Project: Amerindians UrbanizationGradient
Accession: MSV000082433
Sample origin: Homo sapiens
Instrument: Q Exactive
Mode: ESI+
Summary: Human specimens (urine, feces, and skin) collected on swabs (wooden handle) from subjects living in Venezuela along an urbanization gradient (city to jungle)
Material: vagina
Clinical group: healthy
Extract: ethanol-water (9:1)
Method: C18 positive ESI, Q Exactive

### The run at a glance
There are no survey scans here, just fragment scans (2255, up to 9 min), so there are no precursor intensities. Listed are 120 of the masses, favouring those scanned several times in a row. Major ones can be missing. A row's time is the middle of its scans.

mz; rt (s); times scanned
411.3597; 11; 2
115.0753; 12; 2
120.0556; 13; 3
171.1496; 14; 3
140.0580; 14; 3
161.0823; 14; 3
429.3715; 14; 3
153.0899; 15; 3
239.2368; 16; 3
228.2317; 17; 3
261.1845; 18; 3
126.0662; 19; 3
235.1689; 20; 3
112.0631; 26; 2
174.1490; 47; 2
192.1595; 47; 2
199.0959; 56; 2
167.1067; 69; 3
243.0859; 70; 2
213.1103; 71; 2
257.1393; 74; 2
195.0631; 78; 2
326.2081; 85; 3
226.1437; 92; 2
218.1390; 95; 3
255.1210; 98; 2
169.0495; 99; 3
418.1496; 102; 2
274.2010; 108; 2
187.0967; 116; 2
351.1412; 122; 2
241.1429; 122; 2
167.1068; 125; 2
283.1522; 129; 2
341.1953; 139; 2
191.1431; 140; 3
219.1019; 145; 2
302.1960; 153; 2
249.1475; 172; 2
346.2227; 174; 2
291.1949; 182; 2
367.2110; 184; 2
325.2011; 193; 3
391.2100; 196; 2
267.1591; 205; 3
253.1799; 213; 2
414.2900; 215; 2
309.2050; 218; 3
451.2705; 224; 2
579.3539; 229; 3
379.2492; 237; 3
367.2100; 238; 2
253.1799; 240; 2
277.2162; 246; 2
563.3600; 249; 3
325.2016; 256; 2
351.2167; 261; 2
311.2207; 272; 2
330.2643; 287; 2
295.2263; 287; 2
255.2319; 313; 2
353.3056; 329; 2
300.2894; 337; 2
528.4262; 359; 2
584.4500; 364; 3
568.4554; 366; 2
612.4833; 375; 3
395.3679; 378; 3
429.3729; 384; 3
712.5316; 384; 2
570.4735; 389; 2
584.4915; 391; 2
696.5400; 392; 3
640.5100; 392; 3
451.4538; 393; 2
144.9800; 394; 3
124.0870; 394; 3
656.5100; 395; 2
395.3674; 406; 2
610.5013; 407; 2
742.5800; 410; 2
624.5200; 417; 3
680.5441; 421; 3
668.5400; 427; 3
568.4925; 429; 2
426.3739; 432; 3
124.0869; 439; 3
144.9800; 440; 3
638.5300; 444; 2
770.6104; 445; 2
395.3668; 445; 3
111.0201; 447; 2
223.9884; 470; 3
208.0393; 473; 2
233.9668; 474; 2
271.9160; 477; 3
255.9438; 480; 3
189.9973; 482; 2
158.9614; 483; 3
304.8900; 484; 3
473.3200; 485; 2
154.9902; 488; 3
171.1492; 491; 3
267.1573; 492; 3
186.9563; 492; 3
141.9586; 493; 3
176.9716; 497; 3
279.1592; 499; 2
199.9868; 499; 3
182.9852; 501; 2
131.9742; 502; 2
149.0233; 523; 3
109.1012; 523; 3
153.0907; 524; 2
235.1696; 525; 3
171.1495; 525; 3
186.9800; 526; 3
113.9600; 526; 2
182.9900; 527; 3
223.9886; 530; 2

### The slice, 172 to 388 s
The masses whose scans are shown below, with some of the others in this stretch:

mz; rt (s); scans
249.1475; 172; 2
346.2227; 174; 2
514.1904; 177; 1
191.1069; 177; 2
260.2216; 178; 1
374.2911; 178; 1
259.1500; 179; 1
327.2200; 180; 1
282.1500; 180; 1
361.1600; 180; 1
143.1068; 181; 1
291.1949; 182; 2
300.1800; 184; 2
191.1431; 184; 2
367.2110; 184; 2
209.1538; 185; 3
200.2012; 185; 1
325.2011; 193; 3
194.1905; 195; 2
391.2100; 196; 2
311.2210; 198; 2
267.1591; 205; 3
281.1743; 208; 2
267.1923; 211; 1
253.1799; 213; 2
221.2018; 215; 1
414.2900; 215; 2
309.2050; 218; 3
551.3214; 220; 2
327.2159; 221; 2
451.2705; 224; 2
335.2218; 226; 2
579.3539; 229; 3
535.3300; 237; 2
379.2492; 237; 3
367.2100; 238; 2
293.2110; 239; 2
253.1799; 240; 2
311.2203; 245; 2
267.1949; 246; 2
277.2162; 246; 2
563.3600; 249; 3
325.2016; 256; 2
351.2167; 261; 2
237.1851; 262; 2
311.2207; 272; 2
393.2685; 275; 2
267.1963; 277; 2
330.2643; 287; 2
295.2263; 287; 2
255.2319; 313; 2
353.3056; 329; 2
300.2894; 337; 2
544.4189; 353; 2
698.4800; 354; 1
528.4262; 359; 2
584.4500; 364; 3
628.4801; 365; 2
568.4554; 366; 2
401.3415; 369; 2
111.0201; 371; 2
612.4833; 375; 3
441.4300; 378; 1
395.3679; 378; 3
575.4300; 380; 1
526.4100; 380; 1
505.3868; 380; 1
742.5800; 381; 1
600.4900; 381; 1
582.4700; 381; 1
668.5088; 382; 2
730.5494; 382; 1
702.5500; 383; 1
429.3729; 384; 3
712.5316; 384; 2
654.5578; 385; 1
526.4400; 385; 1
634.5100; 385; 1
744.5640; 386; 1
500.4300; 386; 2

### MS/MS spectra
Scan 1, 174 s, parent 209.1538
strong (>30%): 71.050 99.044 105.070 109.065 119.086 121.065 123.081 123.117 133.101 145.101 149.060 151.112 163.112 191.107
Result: Likely formula C13H20O2 ([M+H]+, ion C13H21O2+). (p = 0.75).
Peaks:
  71.050 C4H7O+
  99.044 C5H7O2+
  105.070 C8H9+
  109.065 C7H9O+
  119.086 C9H11+ loss of C4H10O2
  121.065 C8H9O+ loss of C5H12O
  123.117 C9H15+ loss of C4H6O2
  145.101 C11H13+
  151.112 C10H15O+ loss of C3H6O
  163.112 C11H15O+ loss of C2H6O
Chance of each structure for C13H20O2 [M+H]+:
  CC(=O)C=CC12OC1(C)CCCC2(C)C: 4%
  CC(=O)C=CC1C(C)=CC(O)CC1(C)C: 4%
  CC(=O)C=CC1C(C)=CCC(O)C1(C)C: 4%
  not listed: 88%

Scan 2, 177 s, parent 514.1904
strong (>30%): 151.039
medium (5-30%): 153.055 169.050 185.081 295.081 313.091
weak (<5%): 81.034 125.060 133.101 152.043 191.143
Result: Tentatively COc1cc(C(=O)OCC2OC(Oc3cc(OC)c(OC)c(OC)c3)C(O)C(O)C2O)ccc1O or a related isomer (C23H28O12, [M+NH4]+). (p = 0.53).
Peaks:
  125.060 C7H9O2+
  151.039 C8H7O3+
  153.055 C8H9O3+
  169.050 C8H9O4+
  185.081 C9H13O4+
  191.143 C13H19O+
  295.081 C14H15O7+
  313.091 C14H17O8+
Chance of each structure for C23H28O12 [M+NH4]+:
  COc1cc(C(=O)OCC2OC(Oc3cc(OC)c(OC)c(OC)c3)C(O)C(O)C2O)ccc1O: 30%
  not listed: 70%

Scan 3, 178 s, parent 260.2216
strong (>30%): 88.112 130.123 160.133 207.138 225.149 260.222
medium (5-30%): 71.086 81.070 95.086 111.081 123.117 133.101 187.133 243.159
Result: Tentative composition C14H30NO3+. (p = 0.58).
Peaks:
  71.086 C5H11+
  81.070 C6H9+
  88.112 C5H14N+
  95.086 C7H11+
  111.081 C7H11O+
  123.117 C9H15+
  130.123 C7H16NO+
  160.133 C8H18NO2+
  187.133 C10H19O3+ loss of C4H11N
  260.222 C14H30NO3+ (precursor)

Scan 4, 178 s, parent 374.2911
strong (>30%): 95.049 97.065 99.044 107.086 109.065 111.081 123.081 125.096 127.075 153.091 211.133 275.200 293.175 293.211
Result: Low-mass fragments fit 111.081 C7H11O+, 109.065 C7H9O+, 107.086 C8H11+. Ranked ion formulas (unconfirmed): C20H40NO5+ 0.36.

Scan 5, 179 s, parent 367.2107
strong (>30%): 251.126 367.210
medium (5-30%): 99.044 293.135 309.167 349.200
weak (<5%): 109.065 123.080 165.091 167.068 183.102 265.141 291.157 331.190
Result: Reads as magnesium adduct ion (MgC16H36O5Cl+). (p = 0.67)

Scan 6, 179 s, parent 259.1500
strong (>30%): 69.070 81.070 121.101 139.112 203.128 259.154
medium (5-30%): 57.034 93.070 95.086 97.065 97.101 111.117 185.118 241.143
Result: Low-mass fragments fit 97.101 C7H13+, 95.086 C7H11+, 93.070 C7H9+, 81.070 C6H9+, 69.070 C5H9+, 57.034 C3H5O+.

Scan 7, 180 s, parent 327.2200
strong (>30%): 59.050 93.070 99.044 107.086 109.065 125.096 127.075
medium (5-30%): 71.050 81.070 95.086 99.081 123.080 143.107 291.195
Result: Low-mass fragments fit 107.086 C8H11+, 95.086 C7H11+, 93.070 C7H9+, 81.070 C6H9+, 71.050 C4H7O+, 59.050 C3H7O+.

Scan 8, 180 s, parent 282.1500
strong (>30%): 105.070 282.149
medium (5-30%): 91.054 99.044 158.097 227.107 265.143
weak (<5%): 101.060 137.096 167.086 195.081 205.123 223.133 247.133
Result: Tentative composition C18H20NO2+. (p = 0.72).
Peaks:
  91.054 C7H7+
  99.044 C5H7O2+
  101.060 C5H9O2+
  105.070 C8H9+
  137.096 C9H13O+
  158.097 C11H12N+
  167.086 C13H11+
  195.081 C14H11O+ loss of C4H9NO
  205.123 C13H17O2+ loss of C5H3N
  227.107 C15H15O2+ loss of C3H5N
  282.149 C18H20NO2+ (precursor)

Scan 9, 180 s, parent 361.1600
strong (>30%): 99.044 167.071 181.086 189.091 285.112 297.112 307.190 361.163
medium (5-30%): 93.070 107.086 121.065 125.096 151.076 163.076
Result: Reads as calcium adduct ion (CaC15H31NO4S+). (p = 0.52)

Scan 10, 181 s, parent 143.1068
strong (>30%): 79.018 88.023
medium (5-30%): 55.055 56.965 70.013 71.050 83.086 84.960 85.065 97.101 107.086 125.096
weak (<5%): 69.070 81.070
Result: Likely formula C8H14O2 ([M+H]+, ion C8H15O2+). Much of the strong signal is not assigned to this ion.

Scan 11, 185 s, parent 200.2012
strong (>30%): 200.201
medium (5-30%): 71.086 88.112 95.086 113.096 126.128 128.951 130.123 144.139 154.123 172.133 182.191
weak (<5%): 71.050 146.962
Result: Likely formula C12H25NO ([M+H]+, ion C12H26NO+). (p = 0.90).
Peaks:
  71.050 C4H7O+
  71.086 C5H11+
  88.112 C5H14N+
  95.086 C7H11+
  113.096 C7H13O+ loss of C5H13N
  126.128 C8H16N+ loss of C4H10O
  130.123 C7H16NO+ loss of C5H10
  144.139 C8H18NO+ loss of C4H8
  182.191 C12H24N+ loss of H2O
  200.201 C12H26NO+ (precursor)

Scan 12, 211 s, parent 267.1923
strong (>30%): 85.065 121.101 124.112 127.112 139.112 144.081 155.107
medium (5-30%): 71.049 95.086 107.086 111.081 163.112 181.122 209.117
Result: Low-mass fragments fit 85.065 C5H9O+, 71.049 C4H7O+. Ranked ion formulas (unconfirmed): C11H27N2O5+ 0.08.

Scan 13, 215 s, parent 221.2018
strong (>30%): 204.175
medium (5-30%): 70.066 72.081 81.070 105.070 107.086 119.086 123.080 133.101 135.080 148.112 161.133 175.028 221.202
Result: Likely formula C14H24N2 ([M+H]+, ion C14H25N2+). (p = 0.90).
Peaks:
  70.066 C4H8N+
  72.081 C4H10N+
  81.070 C6H9+
  105.070 C8H9+
  107.086 C8H11+
  119.086 C9H11+
  148.112 C10H14N+ loss of C4H11N
  161.133 C12H17+ loss of C2H8N2
  204.175 C14H22N+ loss of NH3
  221.202 C14H25N2+ (precursor)

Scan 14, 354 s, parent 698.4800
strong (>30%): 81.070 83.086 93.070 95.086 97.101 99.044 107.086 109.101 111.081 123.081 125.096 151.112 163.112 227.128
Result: Low-mass fragments fit 111.081 C7H11O+, 109.101 C8H13+, 107.086 C8H11+, 99.044 C5H7O2+, 97.101 C7H13+, 95.086 C7H11+, 93.070 C7H9+, 83.086 C6H11+, 81.070 C6H9+. Ranked ion formulas (unconfirmed): C38H68NO10+ 0.21; C45H64NO5+ 0.10.

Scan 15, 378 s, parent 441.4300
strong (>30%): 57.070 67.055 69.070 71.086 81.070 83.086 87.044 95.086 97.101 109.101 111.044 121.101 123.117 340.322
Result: Likely formula C28H56O3 ([M+H]+, ion C28H57O3+). (p = 0.74). Class: Fatty Acyls.
Peaks:
  57.070 C4H9+
  67.055 C5H7+
  69.070 C5H9+
  71.086 C5H11+
  81.070 C6H9+
  83.086 C6H11+
  87.044 C4H7O2+
  95.086 C7H11+
  97.101 C7H13+
  109.101 C8H13+
  123.117 C9H15+

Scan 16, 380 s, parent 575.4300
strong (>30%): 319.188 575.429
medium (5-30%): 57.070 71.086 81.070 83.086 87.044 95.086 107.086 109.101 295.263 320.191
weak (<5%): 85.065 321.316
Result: Tentative composition C33H60NaO6+. (p = 0.51).
Peaks:
  57.070 C4H9+
  71.086 C5H11+
  81.070 C6H9+
  83.086 C6H11+
  85.065 C5H9O+
  87.044 C4H7O2+
  95.086 C7H11+
  107.086 C8H11+
  109.101 C8H13+
  295.263 C19H35O2+
  319.188 C17H28NaO4+
  321.316 C22H41O+
  575.429 C33H60NaO6+ (precursor)

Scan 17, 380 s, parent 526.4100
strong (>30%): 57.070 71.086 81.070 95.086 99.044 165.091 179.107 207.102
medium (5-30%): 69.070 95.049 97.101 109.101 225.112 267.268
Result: Likely formula C30H52O6 ([M+NH4]+, ion C30H56NO6+). A better scan would help confirm this. (p = 0.91).
Peaks:
  57.070 C4H9+
  69.070 C5H9+
  71.086 C5H11+
  81.070 C6H9+
  95.049 C6H7O+
  95.086 C7H11+
  97.101 C7H13+
  99.044 C5H7O2+
  109.101 C8H13+
  165.091 C10H13O2+
  179.107 C11H15O2+
  207.102 C12H15O3+
  225.112 C12H17O4+
  267.268 C18H35O+

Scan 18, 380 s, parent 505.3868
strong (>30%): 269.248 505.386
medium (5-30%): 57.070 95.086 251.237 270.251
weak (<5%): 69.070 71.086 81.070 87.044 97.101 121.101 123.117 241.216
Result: Low-mass fragments fit 123.117 C9H15+, 97.101 C7H13+, 95.086 C7H11+, 87.044 C4H7O2+, 81.070 C6H9+, 71.086 C5H11+, 69.070 C5H9+, 57.070 C4H9+.

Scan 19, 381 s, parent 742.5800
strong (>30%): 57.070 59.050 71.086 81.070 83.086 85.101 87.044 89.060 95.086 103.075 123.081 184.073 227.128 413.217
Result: Low-mass fragments fit 95.086 C7H11+, 89.060 C4H9O2+, 87.044 C4H7O2+, 85.101 C6H13+, 83.086 C6H11+, 81.070 C6H9+, 71.086 C5H11+, 59.050 C3H7O+, 57.070 C4H9+. Ranked ion formulas (unconfirmed): C42H80NO9+ 0.40.

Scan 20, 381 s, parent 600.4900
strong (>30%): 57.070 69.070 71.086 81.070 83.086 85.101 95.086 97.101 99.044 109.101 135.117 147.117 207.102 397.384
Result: Low-mass fragments fit 147.117 C11H15+, 135.117 C10H15+, 109.101 C8H13+, 97.101 C7H13+, 95.086 C7H11+, 85.101 C6H13+, 83.086 C6H11+, 81.070 C6H9+, 71.086 C5H11+, 69.070 C5H9+, 57.070 C4H9+. Ranked ion formulas (unconfirmed): C38H67NO2P+ 0.14.

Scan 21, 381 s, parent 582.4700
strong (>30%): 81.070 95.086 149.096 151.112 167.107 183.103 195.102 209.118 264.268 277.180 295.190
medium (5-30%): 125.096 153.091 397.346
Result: Low-mass fragments fit 151.112 C10H15O+, 149.096 C10H13O+, 95.086 C7H11+, 81.070 C6H9+. Ranked ion formulas (unconfirmed): C34H64NO6+ 0.23.

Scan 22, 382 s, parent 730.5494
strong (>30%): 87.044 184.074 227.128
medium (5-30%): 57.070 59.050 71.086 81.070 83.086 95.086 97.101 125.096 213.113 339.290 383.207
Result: Low-mass fragments fit 97.101 C7H13+, 95.086 C7H11+, 87.044 C4H7O2+, 83.086 C6H11+, 81.070 C6H9+, 71.086 C5H11+, 59.050 C3H7O+, 57.070 C4H9+.

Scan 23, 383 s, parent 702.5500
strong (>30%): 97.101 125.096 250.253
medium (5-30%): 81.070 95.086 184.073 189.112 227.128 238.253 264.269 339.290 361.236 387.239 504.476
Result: Probably HexCer 33:1;O3, C39H75NO9, as [M+H]+. A better scan would help confirm this. (p = 0.86).
Peaks:
  81.070 C6H9+
  95.086 C7H11+
  97.101 C7H13+
  189.112 C9H17O4+
  227.128 C12H19O4+
  238.253 C16H32N+
  250.253 C17H32N+
  264.269 C18H34N+
  339.290 C21H39O3+
  361.236 C22H33O4+
  387.239 C20H35O7+
  504.476 C33H62NO2+

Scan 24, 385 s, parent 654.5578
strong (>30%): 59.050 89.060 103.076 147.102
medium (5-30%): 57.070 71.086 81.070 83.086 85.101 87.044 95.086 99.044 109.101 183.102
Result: Low-mass fragments fit 109.101 C8H13+, 95.086 C7H11+, 89.060 C4H9O2+, 87.044 C4H7O2+, 85.101 C6H13+, 83.086 C6H11+, 81.070 C6H9+, 71.086 C5H11+, 59.050 C3H7O+, 57.070 C4H9+. Ranked ion formulas (unconfirmed): C39H77NO4P+ 0.21.

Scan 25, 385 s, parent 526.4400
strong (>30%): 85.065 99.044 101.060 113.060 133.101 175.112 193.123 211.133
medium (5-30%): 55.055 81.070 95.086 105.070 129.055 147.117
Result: Low-mass fragments fit 147.117 C11H15+, 129.055 C6H9O3+, 105.070 C8H9+, 101.060 C5H9O2+, 99.044 C5H7O2+, 95.086 C7H11+, 85.065 C5H9O+, 81.070 C6H9+, 55.055 C4H7+. Ranked ion formulas (unconfirmed): C31H61NO3P+ 0.08.

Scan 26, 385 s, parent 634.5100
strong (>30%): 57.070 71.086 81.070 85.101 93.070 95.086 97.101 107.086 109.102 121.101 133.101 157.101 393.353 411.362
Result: Low-mass fragments fit 157.101 C12H13+, 109.102 C8H13+, 107.086 C8H11+, 97.101 C7H13+, 95.086 C7H11+, 93.070 C7H9+, 85.101 C6H13+, 81.070 C6H9+, 71.086 C5H11+, 57.070 C4H9+.

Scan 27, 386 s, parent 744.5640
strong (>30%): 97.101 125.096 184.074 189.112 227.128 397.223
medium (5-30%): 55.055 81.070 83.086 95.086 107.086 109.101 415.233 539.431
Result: Low-mass fragments fit 109.101 C8H13+, 107.086 C8H11+, 97.101 C7H13+, 95.086 C7H11+, 83.086 C6H11+, 81.070 C6H9+, 55.055 C4H7+.

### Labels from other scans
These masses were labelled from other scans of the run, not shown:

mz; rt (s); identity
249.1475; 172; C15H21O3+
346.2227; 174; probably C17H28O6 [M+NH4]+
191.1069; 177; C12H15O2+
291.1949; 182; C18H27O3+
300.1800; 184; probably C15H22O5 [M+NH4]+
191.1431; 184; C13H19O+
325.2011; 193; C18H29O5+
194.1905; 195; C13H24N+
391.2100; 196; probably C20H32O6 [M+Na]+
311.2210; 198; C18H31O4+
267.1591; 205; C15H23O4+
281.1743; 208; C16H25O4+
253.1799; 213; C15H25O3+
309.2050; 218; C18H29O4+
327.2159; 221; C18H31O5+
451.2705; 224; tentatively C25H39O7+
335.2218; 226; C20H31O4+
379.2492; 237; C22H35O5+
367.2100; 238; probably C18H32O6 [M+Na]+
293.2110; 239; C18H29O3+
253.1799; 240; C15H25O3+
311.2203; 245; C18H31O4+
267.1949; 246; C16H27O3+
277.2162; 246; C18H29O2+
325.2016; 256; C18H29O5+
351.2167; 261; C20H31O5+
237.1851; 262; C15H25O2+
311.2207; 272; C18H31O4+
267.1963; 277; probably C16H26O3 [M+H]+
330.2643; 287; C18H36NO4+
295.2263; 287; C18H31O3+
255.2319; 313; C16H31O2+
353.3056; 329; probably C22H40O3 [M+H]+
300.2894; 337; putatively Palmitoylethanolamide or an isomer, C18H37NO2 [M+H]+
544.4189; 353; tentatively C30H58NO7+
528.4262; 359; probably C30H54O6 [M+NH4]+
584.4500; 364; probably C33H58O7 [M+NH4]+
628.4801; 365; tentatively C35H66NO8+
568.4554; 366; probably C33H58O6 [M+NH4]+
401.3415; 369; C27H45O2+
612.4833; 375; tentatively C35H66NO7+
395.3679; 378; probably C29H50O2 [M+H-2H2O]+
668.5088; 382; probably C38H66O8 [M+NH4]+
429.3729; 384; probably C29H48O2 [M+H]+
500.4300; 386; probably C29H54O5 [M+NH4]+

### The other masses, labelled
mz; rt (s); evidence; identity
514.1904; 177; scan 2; tentatively COc1cc(C(=O)OCC2OC(Oc3cc(OC)c(OC)c(OC)c3)C(O)C(O)C2O)ccc1O or an isomer, C23H28O12 [M+NH4]+
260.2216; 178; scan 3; tentatively C14H30NO3+
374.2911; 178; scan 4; unknown
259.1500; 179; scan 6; unknown
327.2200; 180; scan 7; unknown
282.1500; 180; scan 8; tentatively C18H20NO2+
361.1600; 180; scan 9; probably a calcium adduct ion
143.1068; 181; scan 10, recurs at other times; probably C8H14O2 [M+H]+ (the spectrum may be mixed) (perhaps background, or a peak's tail)
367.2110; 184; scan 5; probably a magnesium adduct ion
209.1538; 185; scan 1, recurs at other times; probably C13H20O2 [M+H]+ (perhaps background, or a peak's tail)
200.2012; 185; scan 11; probably C12H25NO [M+H]+
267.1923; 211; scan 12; unknown
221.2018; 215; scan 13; probably C14H24N2 [M+H]+
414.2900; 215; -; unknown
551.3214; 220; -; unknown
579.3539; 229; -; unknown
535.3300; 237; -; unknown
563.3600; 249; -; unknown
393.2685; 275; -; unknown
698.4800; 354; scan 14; unknown
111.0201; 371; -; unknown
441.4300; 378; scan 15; probably C28H56O3 [M+H]+
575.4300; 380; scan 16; tentatively C33H60NaO6+
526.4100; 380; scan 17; probably C30H52O6 [M+NH4]+
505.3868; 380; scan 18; unknown
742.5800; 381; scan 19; unknown
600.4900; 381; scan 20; unknown
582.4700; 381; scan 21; unknown
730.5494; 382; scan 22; unknown
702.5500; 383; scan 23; likely HexCer 33:1;O3, C39H75NO9 [M+H]+
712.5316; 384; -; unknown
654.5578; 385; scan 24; unknown
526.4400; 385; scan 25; unknown
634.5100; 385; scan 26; unknown
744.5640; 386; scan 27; unknown